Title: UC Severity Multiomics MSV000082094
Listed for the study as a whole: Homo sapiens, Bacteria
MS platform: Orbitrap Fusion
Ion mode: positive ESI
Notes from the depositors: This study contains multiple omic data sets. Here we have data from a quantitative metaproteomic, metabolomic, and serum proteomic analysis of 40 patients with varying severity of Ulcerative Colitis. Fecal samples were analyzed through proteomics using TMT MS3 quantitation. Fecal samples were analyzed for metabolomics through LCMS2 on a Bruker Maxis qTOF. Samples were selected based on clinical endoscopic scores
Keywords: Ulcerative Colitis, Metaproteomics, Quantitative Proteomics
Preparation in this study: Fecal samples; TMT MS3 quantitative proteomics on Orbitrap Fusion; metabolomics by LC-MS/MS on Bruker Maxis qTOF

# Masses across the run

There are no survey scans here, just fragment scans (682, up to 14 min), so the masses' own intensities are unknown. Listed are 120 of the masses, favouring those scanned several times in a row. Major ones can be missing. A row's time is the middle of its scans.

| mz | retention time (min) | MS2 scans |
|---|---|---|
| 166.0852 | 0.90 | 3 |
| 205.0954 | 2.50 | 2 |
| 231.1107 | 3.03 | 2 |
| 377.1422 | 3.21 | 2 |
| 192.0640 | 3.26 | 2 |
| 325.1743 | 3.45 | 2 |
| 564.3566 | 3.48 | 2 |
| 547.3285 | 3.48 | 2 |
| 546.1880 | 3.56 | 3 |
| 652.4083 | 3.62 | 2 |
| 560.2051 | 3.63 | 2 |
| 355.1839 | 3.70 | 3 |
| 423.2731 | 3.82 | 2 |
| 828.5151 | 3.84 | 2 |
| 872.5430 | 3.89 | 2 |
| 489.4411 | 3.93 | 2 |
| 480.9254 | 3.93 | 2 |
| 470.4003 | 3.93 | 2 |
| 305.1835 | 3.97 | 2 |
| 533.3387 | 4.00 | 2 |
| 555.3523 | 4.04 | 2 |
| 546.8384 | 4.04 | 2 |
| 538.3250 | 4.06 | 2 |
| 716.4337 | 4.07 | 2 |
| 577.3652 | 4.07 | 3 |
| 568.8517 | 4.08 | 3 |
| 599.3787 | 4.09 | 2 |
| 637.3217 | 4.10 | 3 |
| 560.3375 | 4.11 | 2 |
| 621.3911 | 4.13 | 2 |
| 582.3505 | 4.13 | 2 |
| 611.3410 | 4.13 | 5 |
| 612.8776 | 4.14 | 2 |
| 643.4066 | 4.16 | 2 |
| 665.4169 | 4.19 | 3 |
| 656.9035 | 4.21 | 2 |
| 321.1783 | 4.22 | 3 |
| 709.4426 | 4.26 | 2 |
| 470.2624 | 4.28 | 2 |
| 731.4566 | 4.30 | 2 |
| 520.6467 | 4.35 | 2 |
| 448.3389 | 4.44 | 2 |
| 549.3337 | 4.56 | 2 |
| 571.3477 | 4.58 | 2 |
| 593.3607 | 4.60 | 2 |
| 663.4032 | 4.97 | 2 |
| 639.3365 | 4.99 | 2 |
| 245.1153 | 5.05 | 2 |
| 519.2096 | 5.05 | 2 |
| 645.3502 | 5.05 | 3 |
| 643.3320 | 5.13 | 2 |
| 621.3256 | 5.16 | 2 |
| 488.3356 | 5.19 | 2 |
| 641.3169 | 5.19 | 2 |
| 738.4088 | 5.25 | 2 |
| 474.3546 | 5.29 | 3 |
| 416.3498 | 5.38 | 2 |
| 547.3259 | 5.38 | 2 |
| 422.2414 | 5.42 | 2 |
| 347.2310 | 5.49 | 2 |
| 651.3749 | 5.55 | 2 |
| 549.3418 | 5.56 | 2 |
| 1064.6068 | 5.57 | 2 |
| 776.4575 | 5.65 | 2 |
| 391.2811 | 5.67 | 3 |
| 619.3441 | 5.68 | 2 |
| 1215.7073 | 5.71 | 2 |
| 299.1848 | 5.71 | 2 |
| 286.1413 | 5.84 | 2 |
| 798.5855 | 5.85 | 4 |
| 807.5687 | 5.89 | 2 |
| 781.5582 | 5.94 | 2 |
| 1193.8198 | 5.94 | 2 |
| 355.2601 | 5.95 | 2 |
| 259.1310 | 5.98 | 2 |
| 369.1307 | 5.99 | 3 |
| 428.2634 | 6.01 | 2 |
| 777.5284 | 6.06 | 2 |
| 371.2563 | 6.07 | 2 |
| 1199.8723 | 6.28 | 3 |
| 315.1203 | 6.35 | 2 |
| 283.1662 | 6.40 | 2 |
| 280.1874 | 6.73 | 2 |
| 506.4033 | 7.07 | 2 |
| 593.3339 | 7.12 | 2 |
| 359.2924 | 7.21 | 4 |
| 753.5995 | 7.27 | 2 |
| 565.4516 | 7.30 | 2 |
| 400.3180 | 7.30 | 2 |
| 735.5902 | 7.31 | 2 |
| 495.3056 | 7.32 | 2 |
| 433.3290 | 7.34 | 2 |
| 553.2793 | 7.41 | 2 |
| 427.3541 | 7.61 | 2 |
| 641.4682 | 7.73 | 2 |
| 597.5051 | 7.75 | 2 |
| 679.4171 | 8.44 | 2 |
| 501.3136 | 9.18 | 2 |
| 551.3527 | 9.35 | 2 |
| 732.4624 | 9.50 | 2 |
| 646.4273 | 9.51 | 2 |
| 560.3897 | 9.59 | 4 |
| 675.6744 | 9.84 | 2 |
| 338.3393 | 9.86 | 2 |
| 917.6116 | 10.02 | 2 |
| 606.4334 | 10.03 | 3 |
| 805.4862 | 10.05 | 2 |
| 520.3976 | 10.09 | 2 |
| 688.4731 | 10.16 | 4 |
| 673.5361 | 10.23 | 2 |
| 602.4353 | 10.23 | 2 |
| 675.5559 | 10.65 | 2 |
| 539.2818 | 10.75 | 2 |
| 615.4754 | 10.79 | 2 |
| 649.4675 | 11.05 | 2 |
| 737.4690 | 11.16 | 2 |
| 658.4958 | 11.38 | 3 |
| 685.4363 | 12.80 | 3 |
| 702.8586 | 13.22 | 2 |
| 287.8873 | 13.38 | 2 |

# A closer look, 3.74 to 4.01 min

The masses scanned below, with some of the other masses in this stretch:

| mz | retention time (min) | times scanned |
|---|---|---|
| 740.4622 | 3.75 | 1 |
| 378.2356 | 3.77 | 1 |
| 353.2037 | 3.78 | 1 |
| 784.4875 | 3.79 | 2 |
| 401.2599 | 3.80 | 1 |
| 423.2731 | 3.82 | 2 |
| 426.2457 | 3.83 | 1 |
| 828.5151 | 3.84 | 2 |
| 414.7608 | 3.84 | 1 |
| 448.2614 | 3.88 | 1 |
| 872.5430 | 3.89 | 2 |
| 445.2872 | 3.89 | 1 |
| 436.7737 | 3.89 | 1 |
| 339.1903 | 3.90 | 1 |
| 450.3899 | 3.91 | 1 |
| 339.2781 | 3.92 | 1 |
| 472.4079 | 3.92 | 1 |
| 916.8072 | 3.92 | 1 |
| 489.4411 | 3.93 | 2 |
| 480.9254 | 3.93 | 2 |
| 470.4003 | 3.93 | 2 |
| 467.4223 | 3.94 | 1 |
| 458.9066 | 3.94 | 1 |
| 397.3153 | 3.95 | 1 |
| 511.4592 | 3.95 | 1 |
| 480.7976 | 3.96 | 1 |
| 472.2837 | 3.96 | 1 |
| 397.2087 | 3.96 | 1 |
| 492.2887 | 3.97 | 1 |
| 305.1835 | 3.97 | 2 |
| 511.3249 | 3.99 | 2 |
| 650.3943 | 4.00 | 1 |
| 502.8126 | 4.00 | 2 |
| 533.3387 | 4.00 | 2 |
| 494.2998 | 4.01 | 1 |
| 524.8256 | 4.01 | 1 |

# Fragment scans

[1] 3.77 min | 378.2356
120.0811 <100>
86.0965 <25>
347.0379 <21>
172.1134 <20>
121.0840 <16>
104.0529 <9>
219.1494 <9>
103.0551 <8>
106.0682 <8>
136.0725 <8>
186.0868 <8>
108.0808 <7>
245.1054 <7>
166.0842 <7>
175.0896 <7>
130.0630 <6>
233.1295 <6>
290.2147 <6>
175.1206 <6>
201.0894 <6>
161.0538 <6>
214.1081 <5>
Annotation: Likely formula C20H31N3O4 ([M+H]+, ion C20H32N3O4+). Estimated probability 0.79.
Peak assignments: 86.0965 = C5H12N+ | 103.0551 = C8H7+ | 108.0808 = C7H10N+ | 120.0811 = C8H10N+ | 161.0538 = C5H9N2O4+ | 166.0842 = C9H12NO2+ | 175.1206 = C11H15N2+ | 186.0868 = C7H12N3O3+ | 201.0894 = C13H13O2+ | 214.1081 = C10H16NO4+ | 219.1494 = C13H19N2O+
Ranked candidates for C20H31N3O4 [M+H]+: Phe-Val-Ile, CCC(C)C(NC(=O)C(NC(=O)C(N)Cc1ccccc1)C(C)C)C(=O)O (0.20) | Phe-Ile-Val, CCC(C)C(NC(=O)C(N)Cc1ccccc1)C(=O)NC(C(=O)O)C(C)C (0.12) | Phe-Leu-Val, CC(C)CC(NC(=O)C(N)Cc1ccccc1)C(=O)NC(C(=O)O)C(C)C (0.07) | Leu-Phe-Val, CC(C)CC(N)C(=O)NC(Cc1ccccc1)C(=O)NC(C(=O)O)C(C)C (0.05) | other (0.56)

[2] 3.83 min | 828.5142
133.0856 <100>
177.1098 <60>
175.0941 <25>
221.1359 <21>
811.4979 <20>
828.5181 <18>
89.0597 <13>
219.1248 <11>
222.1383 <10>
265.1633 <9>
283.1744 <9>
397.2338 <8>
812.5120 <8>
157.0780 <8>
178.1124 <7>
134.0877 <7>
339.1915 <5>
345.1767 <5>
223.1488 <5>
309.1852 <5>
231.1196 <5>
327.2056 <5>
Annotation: Likely OCCOCCOCCOCCOCCOCCOCCOCCOCCOCCOCCOCCOCCOCCOCCOCCOCCOCCO (C36H74O19, [M+NH4]+). Estimated probability 0.73.
Peak assignments: 89.0597 = C4H9O2+ | 133.0856 = C6H13O3+ | 175.0941 = C8H15O4+ | 177.1098 = C8H17O4+ | 221.1359 = C10H21O5+ | 223.1488 = C17H19+ | 231.1196 = C11H19O5+ | 265.1633 = C12H25O6+ | 283.1744 = C12H27O7+ | 309.1852 = C21H25O2+ | 339.1915 = C22H27O3+ | 397.2338 = C25H33O4+ | 828.5181 = precursor
Ranked candidates for C36H74O19 [M+NH4]+: OCCOCCOCCOCCOCCOCCOCCOCCOCCOCCOCCOCCOCCOCCOCCOCCOCCOCCO (0.73) | other (0.27)

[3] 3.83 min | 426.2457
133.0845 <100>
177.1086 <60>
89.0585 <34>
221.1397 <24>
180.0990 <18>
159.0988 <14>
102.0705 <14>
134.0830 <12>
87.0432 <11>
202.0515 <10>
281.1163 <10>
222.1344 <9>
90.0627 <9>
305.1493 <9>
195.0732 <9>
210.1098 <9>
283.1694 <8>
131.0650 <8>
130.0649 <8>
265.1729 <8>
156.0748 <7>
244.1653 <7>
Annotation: Small ions: 130.0649 C9H8N+, 89.0585 C4H9O2+, 87.0432 C4H7O2+. Commonly read as 89.0585 (polyethylene glycol unit), though other structures fit.

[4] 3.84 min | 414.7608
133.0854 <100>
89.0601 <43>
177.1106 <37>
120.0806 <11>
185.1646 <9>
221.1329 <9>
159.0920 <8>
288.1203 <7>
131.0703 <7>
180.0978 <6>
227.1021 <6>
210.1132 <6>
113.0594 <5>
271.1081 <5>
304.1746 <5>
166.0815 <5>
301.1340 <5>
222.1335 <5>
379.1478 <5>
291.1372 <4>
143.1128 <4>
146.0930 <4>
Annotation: Small ions: 120.0806 C8H10N+, 89.0601 C4H9O2+. Commonly read as 89.0601 (polyethylene glycol unit), though other structures fit.

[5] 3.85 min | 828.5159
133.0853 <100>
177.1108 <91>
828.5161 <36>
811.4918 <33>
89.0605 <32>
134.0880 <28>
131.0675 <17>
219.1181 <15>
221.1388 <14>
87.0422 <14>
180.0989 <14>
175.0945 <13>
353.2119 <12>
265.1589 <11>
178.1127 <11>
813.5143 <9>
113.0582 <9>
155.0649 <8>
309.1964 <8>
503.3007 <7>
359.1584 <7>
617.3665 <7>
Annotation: Tentatively OCCOCCOCCOCCOCCOCCOCCOCCOCCOCCOCCOCCOCCOCCOCCOCCOCCOCCO (C36H74O19, [M+NH4]+). Estimated probability 0.60.
Peak assignments: 87.0422 = C4H7O2+ | 89.0605 = C4H9O2+ | 113.0582 = C6H9O2+ | 133.0853 = C6H13O3+ | 175.0945 = C8H15O4+ | 177.1108 = C8H17O4+ | 221.1388 = C10H21O5+ | 265.1589 = C19H21O+ | 503.3007 = C22H47O12+ | 811.4918 = C36H75O19+ | 828.5161 = precursor
Ranked candidates for C36H74O19 [M+NH4]+: OCCOCCOCCOCCOCCOCCOCCOCCOCCOCCOCCOCCOCCOCCOCCOCCOCCOCCO (0.60) | other (0.40)

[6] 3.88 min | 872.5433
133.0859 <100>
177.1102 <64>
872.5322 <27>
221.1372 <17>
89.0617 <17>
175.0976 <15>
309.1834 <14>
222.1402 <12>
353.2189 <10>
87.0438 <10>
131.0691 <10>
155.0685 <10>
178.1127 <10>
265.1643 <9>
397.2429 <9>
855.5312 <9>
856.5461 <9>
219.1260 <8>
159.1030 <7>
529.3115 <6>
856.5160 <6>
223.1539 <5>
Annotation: Tentatively OCCOCCOCCOCCOCCOCCOCCOCCOCCOCCOCCOCCOCCOCCOCCOCCOCCOCCOCCO (C38H78O20, [M+NH4]+). Estimated probability 0.62. Likely class: Organooxygen compounds.
Peak assignments: 87.0438 = C4H7O2+ | 131.0691 = C6H11O3+ | 133.0859 = C6H13O3+ | 155.0685 = C8H11O3+ | 177.1102 = C8H17O4+ | 221.1372 = C10H21O5+ | 223.1539 = C10H23O5+ | 265.1643 = C12H25O6+ | 309.1834 = C21H25O2+ | 397.2429 = C18H37O9+ | 872.5322 = precursor
Ranked candidates for C38H78O20 [M+NH4]+: OCCOCCOCCOCCOCCOCCOCCOCCOCCOCCOCCOCCOCCOCCOCCOCCOCCOCCOCCO (0.62) | other (0.38)

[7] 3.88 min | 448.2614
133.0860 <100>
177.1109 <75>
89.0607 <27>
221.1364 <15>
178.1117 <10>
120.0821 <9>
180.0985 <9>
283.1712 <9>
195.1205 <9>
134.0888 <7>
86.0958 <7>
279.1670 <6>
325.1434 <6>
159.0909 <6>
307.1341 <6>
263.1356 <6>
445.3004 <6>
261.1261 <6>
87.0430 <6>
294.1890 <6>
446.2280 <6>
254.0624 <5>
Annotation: Small ions: 89.0607 C4H9O2+, 87.0430 C4H7O2+, 86.0958 C5H12N+. Commonly read as 89.0607 (polyethylene glycol unit), though other structures fit.

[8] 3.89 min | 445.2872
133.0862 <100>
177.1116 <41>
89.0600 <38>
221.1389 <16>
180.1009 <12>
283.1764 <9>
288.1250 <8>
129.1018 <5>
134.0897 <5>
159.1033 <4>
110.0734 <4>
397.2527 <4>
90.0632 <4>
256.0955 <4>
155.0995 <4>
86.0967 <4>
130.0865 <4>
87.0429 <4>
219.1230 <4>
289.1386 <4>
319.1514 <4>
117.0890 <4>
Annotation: Small ions: 89.0600 C4H9O2+. Commonly read as 89.0600 (polyethylene glycol unit), though other structures fit. Tentative formulas, best first: C22H41N2O7+ 0.24.

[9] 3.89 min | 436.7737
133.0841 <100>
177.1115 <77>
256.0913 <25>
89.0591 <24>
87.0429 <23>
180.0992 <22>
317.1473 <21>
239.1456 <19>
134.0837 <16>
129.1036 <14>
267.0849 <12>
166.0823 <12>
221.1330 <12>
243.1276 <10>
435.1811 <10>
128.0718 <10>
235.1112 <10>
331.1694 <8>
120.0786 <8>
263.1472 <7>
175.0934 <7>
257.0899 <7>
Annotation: Small ions: 89.0591 C4H9O2+, 87.0429 C4H7O2+. Commonly read as 89.0591 (polyethylene glycol unit), though other structures fit.

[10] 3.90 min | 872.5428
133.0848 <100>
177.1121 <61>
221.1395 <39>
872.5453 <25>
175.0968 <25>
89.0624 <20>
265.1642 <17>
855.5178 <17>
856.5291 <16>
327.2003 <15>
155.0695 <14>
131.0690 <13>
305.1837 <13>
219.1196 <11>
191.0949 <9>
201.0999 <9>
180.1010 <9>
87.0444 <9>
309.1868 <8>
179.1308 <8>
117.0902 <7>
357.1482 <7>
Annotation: Composition C38H82NO20+; not identified further. Estimated probability 0.97. Likely class: Organooxygen compounds.
Peak assignments: 87.0444 = C4H7O2+ | 117.0902 = C6H13O2+ | 131.0690 = C6H11O3+ | 133.0848 = C6H13O3+ | 155.0695 = C8H11O3+ | 175.0968 = C8H15O4+ | 177.1121 = C8H17O4+ | 180.1010 = C10H14NO2+ | 265.1642 = C12H25O6+ | 309.1868 = C14H29O7+ | 327.2003 = C14H31O8+ | 357.1482 = C24H21O3+ | 855.5178 = C38H79O20+ | 872.5453 = precursor

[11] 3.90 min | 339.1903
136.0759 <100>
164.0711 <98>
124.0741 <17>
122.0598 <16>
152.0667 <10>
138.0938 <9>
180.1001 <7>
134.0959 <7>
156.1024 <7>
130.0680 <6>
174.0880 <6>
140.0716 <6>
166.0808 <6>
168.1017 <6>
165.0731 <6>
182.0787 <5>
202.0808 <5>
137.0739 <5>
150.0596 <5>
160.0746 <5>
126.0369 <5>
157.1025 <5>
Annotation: Small ions: 156.1024 C8H14NO2+, 134.0959 C9H12N+.

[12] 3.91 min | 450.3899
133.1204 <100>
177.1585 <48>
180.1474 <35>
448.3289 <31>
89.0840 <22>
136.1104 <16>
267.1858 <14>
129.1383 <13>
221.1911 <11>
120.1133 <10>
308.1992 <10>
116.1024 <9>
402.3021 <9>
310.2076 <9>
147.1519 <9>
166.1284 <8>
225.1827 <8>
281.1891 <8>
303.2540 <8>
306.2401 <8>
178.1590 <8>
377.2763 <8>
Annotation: Small ions: 133.1204 C7H17O2+, 129.1383 C7H17N2+, 120.1133 C4H14N3O+.

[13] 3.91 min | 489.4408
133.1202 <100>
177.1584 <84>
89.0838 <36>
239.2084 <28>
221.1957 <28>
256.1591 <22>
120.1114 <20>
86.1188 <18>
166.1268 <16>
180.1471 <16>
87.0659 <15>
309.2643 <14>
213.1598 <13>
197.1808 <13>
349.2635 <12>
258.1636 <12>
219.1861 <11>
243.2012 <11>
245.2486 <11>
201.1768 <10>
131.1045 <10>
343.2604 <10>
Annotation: Small ions: 120.1114 C4H14N3O+.

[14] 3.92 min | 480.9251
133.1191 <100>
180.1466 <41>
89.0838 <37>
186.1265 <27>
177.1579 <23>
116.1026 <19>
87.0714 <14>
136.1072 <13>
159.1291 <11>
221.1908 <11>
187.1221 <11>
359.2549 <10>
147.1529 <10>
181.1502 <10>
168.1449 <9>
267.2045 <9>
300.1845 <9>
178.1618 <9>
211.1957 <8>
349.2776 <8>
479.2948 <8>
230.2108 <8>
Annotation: Unassigned.

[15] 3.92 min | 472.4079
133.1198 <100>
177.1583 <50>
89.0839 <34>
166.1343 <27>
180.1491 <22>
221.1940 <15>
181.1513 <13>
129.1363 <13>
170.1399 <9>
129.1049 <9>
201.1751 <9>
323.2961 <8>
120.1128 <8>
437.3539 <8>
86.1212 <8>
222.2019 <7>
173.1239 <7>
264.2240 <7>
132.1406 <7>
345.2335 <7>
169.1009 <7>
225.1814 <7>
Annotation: Small ions: 169.1009 C13H13+, 120.1128 C4H14N3O+. Tentative formulas, best first: C26H54N3O4+ 0.09.

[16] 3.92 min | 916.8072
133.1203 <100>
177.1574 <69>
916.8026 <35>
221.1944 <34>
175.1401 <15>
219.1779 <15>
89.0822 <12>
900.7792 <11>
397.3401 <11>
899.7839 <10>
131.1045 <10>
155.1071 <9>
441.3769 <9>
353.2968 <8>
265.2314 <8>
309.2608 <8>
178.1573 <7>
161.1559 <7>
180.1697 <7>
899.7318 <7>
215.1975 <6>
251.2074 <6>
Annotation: Mass differences fit NH3 to 899.7839. Small ions: 155.1071 C9H15O2+, 133.1203 C7H17O2+.

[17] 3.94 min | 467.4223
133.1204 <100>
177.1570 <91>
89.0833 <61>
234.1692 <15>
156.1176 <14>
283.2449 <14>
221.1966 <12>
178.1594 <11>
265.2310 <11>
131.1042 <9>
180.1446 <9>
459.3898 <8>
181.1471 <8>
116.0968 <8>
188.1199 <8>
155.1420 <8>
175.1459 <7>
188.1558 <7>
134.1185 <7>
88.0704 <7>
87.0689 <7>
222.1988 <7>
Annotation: Small ions: 134.1185 C6H16NO2+, 133.1204 C7H17O2+.

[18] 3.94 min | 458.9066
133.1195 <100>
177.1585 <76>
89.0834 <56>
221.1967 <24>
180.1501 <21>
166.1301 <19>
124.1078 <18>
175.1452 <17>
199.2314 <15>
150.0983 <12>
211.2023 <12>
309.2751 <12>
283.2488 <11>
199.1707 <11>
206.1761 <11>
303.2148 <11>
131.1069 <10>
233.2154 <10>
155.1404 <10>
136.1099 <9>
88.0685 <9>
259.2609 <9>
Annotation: Unknown.

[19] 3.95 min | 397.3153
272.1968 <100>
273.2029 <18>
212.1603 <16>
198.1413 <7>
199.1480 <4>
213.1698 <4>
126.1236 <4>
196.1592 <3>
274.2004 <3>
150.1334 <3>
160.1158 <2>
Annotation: Tentative formulas, best first: C21H41N4O3+ 0.19.

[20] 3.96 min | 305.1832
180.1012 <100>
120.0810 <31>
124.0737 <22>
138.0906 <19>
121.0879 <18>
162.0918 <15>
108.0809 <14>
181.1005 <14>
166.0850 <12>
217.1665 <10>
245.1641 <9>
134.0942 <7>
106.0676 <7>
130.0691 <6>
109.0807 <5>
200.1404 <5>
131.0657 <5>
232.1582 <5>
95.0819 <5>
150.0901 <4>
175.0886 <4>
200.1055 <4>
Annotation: Tentative composition C17H25N2O3+. Estimated probability 0.66.
Peak assignments: 108.0809 = C7H10N+ | 120.0810 = C8H10N+ | 124.0737 = C7H10NO+ | 138.0906 = C8H12NO+ | 150.0901 = C9H12NO+ | 162.0918 = C10H12NO+ | 166.0850 = C9H12NO2+ | 180.1012 = C10H14NO2+ | 181.1005 = C14H13+ | 245.1641 = C15H21N2O+

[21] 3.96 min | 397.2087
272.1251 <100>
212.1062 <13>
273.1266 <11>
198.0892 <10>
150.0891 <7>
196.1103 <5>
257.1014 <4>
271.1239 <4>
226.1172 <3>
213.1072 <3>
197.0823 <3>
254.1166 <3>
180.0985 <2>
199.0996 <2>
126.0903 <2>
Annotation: Composition C23H29N2O4+; not identified further. Estimated probability 0.97.
Peak assignments: 196.1103 = C14H14N+ | 198.0892 = C13H12NO+ | 212.1062 = C14H14NO+ | 272.1251 = C16H18NO3+

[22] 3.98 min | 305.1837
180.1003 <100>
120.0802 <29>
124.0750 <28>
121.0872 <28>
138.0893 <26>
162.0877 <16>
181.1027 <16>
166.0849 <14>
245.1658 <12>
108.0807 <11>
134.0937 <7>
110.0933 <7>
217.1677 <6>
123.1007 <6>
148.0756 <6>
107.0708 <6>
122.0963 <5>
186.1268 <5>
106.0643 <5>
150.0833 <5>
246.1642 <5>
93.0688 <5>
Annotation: Tentative composition C17H25N2O3+. Estimated probability 0.66.
Peak assignments: 93.0688 = C7H9+ | 106.0643 = C7H8N+ | 107.0708 = C4H11O3+ | 108.0807 = C7H10N+ | 120.0802 = C8H10N+ | 122.0963 = C8H12N+ | 124.0750 = C7H10NO+ | 138.0893 = C8H12NO+ | 148.0756 = C9H10NO+ | 166.0849 = C9H12NO2+ | 180.1003 = C10H14NO2+ | 186.1268 = C13H16N+ | 217.1677 = C14H21N2+ | 245.1658 = C15H21N2O+

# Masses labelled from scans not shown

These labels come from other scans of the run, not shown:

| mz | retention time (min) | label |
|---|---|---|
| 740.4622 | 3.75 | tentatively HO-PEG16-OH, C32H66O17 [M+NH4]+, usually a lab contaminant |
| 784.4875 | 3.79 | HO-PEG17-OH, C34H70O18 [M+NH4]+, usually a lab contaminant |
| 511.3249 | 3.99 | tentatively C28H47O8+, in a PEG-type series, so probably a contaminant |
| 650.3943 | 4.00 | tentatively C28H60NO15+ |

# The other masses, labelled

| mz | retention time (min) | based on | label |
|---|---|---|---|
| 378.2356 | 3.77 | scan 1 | probably C20H31N3O4 [M+H]+ |
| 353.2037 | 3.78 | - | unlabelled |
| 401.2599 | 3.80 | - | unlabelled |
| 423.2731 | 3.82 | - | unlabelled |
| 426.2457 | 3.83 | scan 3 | unlabelled |
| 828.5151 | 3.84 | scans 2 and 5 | likely OCCOCCOCCOCCOCCOCCOCCOCCOCCOCCOCCOCCOCCOCCOCCOCCOCCOCCO, C36H74O19 [M+NH4]+, usually a lab contaminant |
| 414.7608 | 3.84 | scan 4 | unlabelled |
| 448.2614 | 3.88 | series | likely a PEG-type polymer or detergent, one of a series with steps of C2H4O |
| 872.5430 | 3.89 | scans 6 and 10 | tentatively OCCOCCOCCOCCOCCOCCOCCOCCOCCOCCOCCOCCOCCOCCOCCOCCOCCOCCOCCO, C38H78O20 [M+NH4]+, usually a lab contaminant |
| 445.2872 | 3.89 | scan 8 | unlabelled |
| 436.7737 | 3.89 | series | likely a PEG-type polymer or detergent, one of a series with steps of C2H4O |
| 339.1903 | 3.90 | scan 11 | unlabelled |
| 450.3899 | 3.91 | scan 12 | unlabelled |
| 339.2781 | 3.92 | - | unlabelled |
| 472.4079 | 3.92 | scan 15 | unlabelled |
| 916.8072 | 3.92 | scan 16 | unlabelled |
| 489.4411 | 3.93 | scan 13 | unlabelled |
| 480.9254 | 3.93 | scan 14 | unlabelled |
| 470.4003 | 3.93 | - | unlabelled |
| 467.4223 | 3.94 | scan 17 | unlabelled |
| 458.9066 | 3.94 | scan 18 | unlabelled |
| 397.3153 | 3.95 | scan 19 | unlabelled |
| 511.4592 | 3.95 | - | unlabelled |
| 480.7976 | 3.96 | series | likely a PEG-type polymer or detergent, one of a series with steps of C2H4O |
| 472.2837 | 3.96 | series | likely a PEG-type polymer or detergent, one of a series with steps of C2H4O |
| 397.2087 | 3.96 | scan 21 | C23H29N2O4+ |
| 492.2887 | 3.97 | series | likely a PEG-type polymer or detergent, one of a series with steps of C2H4O |
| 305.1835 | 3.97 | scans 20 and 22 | tentatively C17H25N2O3+ |
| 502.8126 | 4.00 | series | likely a PEG-type polymer or detergent, one of a series with steps of C2H4O |
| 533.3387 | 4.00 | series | likely a PEG-type polymer or detergent, one of a series with steps of C2H4O |
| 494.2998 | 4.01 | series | likely a PEG-type polymer or detergent, one of a series with steps of C2H4O |
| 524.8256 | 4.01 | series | likely a PEG-type polymer or detergent, one of a series with steps of C2H4O |